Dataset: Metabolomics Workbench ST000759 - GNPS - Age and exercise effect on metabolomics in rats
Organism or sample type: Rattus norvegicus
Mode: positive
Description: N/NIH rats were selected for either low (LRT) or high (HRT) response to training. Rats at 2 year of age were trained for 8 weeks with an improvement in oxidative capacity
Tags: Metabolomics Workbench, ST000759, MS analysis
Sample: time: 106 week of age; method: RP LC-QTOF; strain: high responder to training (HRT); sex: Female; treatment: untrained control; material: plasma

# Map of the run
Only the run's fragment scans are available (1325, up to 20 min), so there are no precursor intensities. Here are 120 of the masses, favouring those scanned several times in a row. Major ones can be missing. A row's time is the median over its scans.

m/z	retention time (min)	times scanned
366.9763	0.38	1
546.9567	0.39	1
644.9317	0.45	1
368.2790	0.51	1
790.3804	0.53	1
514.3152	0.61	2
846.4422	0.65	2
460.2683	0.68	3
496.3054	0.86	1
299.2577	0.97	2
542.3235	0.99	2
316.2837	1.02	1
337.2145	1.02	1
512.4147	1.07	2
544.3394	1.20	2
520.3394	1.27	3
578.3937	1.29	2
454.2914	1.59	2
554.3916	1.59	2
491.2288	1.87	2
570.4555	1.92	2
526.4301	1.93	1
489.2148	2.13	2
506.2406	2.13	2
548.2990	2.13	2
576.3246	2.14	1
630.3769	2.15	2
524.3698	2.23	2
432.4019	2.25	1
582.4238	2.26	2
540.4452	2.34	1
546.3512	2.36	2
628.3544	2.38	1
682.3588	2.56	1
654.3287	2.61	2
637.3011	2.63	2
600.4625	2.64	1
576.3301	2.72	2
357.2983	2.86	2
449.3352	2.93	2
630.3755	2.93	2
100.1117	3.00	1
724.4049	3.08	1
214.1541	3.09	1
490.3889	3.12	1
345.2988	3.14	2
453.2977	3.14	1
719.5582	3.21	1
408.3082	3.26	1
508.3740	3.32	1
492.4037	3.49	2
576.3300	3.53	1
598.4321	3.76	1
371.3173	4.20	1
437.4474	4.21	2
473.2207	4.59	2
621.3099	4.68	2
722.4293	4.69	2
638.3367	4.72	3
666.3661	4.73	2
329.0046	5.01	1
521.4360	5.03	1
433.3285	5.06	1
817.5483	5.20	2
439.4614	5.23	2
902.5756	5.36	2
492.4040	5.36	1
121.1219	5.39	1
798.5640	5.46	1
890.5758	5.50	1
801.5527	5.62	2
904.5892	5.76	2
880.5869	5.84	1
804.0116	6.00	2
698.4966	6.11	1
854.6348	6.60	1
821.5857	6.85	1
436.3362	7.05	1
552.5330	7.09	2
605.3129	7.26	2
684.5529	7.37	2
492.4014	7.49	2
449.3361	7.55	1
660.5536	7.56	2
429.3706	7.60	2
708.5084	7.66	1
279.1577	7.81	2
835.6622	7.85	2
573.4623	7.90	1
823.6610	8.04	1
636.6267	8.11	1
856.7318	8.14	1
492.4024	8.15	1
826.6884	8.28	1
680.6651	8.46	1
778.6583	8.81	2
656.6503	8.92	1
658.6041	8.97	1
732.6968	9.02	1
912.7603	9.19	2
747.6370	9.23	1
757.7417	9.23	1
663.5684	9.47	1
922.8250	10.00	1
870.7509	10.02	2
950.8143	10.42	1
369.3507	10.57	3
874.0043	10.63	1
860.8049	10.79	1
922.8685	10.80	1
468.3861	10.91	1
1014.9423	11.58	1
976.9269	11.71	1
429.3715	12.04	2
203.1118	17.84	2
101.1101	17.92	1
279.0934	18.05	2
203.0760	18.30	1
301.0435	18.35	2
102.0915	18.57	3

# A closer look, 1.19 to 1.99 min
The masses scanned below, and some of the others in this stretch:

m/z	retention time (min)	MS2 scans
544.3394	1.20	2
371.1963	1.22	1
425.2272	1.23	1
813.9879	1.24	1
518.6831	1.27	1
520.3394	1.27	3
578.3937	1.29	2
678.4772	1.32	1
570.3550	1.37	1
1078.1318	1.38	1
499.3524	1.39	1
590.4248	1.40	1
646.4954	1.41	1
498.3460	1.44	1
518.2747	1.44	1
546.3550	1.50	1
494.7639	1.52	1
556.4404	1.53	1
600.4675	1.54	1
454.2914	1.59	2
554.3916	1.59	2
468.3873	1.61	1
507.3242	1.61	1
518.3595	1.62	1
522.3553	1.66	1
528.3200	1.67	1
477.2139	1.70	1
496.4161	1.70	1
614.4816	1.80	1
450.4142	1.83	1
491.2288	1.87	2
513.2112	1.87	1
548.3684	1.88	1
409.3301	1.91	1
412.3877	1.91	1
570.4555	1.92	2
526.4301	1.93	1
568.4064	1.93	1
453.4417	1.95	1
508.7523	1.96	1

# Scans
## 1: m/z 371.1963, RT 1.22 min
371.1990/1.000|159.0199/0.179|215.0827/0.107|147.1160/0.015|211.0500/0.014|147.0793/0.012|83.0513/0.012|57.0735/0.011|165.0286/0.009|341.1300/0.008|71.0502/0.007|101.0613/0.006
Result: Reads as metal adduct ion.

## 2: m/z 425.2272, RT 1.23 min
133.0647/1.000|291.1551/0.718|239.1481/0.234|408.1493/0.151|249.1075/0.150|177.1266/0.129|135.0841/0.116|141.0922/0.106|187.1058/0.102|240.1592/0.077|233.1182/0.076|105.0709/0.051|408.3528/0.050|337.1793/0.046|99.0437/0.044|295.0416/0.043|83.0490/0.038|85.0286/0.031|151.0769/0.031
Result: Small ions: 141.0922 C8H13O2+, 105.0709 C8H9+. Formula candidates: C21H33N2O7+, score 0.24.

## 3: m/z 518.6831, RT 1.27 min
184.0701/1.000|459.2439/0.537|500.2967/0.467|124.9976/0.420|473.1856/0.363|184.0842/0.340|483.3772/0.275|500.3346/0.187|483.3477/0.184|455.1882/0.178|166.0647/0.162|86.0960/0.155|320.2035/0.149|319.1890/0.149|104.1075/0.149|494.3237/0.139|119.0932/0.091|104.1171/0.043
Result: Small ions: 104.1075 C5H14NO+, 86.0960 C5H12N+. Commonly read as 86.0960 (leucine or isoleucine immonium), though other structures fit.

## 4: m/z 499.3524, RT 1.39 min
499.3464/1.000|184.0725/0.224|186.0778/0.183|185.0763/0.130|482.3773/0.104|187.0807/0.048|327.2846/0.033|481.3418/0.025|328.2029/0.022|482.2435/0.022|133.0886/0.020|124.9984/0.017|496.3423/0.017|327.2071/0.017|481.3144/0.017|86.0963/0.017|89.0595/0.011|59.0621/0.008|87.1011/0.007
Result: Small ions: 89.0595 C4H9O2+, 86.0963 C5H12N+.

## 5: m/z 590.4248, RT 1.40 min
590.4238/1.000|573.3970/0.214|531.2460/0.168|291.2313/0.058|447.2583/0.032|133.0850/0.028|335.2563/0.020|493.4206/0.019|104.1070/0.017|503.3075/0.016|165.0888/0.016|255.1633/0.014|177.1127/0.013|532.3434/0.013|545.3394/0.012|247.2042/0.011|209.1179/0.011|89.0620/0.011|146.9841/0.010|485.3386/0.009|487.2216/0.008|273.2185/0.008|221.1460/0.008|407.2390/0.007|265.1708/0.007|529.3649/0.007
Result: [M+NH4]+ of C31H56O9; best candidate, uncertain: CCCCCCCCCc1ccc(OCCOCCOCCOCCOCCOCCOCCOCCO)cc1. This scan alone may not settle the call.
Peaks:
- 209.1179: C12H17O3+
- 291.2313: C19H31O2+
- 447.2583: C22H39O9+
- 573.3970: C31H57O9+
- 590.4238: C31H60NO9+ precursor
Ranked candidates for C31H56O9 [M+NH4]+:
- CCCCCCCCCc1ccc(OCCOCCOCCOCCOCCOCCOCCOCCO)cc1: 0.54
- CCCCC(CCCC)c1ccc(OCCOCCOCCOCCOCCOCCOCCOCCO)cc1: 0.03
- something else: 0.43

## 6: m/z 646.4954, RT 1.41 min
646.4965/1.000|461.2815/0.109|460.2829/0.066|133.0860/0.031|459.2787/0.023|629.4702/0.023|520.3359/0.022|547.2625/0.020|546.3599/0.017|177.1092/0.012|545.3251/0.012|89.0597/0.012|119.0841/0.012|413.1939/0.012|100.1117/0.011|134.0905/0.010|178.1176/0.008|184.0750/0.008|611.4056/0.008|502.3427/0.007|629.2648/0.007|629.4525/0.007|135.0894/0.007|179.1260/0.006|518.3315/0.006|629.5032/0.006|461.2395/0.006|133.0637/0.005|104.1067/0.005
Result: Neutral losses: NH3 to 629.4702. Small ions: 100.1117 C6H14N+, 89.0597 C4H9O2+.

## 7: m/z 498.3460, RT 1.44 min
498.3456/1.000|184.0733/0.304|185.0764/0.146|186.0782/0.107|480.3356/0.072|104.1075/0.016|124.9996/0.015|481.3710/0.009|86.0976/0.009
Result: Tentative composition C24H51NO7P+. The selected precursor is its M+2 isotope peak.

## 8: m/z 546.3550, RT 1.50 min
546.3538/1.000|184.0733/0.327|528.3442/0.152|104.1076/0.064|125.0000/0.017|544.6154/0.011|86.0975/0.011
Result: Lipid: LPC 20:3 (C28H52NO7P, [M+H]+). The chain is known only by its carbons and double bonds.
Peaks:
- 104.1076: C5H14NO+
- 125.0000: C2H6O4P+
- 184.0733: C5H15NO4P+
- 528.3442: C28H51NO6P+
- 546.3538: C28H53NO7P+ precursor

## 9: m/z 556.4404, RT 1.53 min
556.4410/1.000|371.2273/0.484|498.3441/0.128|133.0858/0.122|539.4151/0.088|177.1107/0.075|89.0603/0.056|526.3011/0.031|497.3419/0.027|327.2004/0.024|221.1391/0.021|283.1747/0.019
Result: [M+NH4]+ of C28H58O9; probably Octaethylene glycol monododecyl ether, CCCCCCCCCCCCOCCOCCOCCOCCOCCOCCOCCOCCO or a near isomer. Class: Organooxygen compounds.
Peaks:
- 89.0603: C4H9O2+
- 133.0858: C6H13O3+
- 221.1391: C10H21O5+
- 327.2004: C14H31O8+
- 371.2273: C16H35O9+
- 539.4151: C28H59O9+
- 556.4410: C28H62NO9+ precursor

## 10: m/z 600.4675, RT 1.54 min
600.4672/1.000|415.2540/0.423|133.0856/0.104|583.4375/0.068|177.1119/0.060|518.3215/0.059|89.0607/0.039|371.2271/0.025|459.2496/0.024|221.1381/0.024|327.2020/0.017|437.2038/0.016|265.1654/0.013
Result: Tentatively Polidocanol, CCCCCCCCCCCCOCCOCCOCCOCCOCCOCCOCCOCCOCCO or a related isomer (C30H62O10, [M+NH4]+). Class: Organooxygen compounds.
Peaks:
- 89.0607: C4H9O2+
- 133.0856: C6H13O3+
- 177.1119: C8H17O4+
- 221.1381: C10H21O5+
- 371.2271: C16H35O9+
- 415.2540: C18H39O10+
- 600.4672: C30H66NO10+ precursor

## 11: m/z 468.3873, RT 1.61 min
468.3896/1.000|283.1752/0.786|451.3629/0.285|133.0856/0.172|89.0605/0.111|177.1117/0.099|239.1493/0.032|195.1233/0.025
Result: Tentatively Hexaethylene glycol monododecyl ether, CCCCCCCCCCCCOCCOCCOCCOCCOCCOCCO or a related isomer (C24H50O7, [M+NH4]+). Class: Organooxygen compounds.
Peaks:
- 239.1493: C10H23O6+
- 283.1752: C12H27O7+
- 451.3629: C24H51O7+
- 468.3896: C24H54NO7+ precursor
Ranked candidates for C24H50O7 [M+NH4]+:
- Hexaethylene glycol monododecyl ether, CCCCCCCCCCCCOCCOCCOCCOCCOCCOCCO: 0.27
- CCCCCCCCCCC(C)OCCOCCOCCOCCOCCOCCO (in silico): 0.04
- CCCCCCCC(CCCC)OCCOCCOCCOCCOCCOCCO: 0.03
- something else: 0.66

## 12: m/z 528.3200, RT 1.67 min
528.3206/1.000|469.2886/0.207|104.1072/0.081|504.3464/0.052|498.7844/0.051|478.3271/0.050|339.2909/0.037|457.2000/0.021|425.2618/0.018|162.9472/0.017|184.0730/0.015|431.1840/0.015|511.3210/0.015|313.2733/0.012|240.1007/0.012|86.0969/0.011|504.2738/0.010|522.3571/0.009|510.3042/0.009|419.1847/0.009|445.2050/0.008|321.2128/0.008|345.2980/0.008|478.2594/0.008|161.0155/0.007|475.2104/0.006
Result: Small ions: 104.1072 C5H14NO+, 86.0969 C5H12N+. Commonly read as 104.1072 (choline), though other structures fit.

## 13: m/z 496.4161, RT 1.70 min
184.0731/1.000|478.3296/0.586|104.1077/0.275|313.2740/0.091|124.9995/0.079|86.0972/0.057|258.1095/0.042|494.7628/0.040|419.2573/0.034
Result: Small ions: 104.1077 C5H14NO+, 86.0972 C5H12N+. Commonly read as 104.1077 (choline), though other structures fit.

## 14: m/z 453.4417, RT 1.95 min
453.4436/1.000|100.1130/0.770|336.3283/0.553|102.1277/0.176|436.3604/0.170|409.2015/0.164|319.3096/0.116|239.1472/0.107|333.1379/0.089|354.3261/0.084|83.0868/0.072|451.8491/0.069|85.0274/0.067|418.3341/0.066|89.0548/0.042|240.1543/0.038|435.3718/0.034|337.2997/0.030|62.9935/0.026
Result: Small ions: 102.1277 C6H16N+, 100.1130 C6H14N+. Formula candidates: C28H57N2O2+, score 0.13.

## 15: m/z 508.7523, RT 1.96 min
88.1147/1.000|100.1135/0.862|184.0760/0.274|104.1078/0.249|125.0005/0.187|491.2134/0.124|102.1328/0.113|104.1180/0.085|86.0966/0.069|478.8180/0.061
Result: Small ions: 104.1180 C4H14N3+, 104.1078 C5H14NO+, 86.0966 C5H12N+. Commonly read as 104.1078 (choline), though other structures fit.

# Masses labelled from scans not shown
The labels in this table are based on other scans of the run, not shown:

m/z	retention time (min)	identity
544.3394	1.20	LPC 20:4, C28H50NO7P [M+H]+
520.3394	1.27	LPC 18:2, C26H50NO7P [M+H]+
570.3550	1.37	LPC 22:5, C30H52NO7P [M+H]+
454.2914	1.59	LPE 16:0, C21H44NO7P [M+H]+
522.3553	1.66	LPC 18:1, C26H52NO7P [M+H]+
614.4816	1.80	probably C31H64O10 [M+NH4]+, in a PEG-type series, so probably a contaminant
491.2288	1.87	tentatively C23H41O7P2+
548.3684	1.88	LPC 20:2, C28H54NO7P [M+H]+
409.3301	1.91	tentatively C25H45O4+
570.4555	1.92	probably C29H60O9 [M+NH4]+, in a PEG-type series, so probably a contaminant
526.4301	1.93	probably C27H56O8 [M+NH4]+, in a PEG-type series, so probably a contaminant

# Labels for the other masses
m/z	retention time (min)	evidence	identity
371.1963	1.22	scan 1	probably a metal adduct ion
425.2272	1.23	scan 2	unassigned
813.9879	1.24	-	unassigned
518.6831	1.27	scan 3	unassigned
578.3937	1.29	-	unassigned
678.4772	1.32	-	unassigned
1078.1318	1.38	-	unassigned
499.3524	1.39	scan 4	unassigned
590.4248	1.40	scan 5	tentatively CCCCCCCCCc1ccc(OCCOCCOCCOCCOCCOCCOCCOCCO)cc1, C31H56O9 [M+NH4]+, usually a lab contaminant
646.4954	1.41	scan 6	unassigned
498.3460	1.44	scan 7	perhaps an isotope peak of C24H51NO7P+
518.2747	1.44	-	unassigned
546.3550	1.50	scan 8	LPC 20:3, C28H52NO7P [M+H]+
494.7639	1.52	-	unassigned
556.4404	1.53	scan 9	likely Octaethylene glycol monododecyl ether or an isomer, C28H58O9 [M+NH4]+, usually a lab contaminant
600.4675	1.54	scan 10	tentatively Polidocanol or an isomer, C30H62O10 [M+NH4]+, usually a lab contaminant
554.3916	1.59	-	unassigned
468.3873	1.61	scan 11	tentatively Hexaethylene glycol monododecyl ether or an isomer, C24H50O7 [M+NH4]+, usually a lab contaminant
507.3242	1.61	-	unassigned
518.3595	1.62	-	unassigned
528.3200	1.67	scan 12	unassigned
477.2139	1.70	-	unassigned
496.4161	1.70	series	likely an ethoxylated polymer, in a series 44.026 Da apart in neutral mass
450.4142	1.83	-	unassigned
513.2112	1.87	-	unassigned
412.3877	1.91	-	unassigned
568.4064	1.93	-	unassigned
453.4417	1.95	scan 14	unassigned
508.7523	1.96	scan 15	unassigned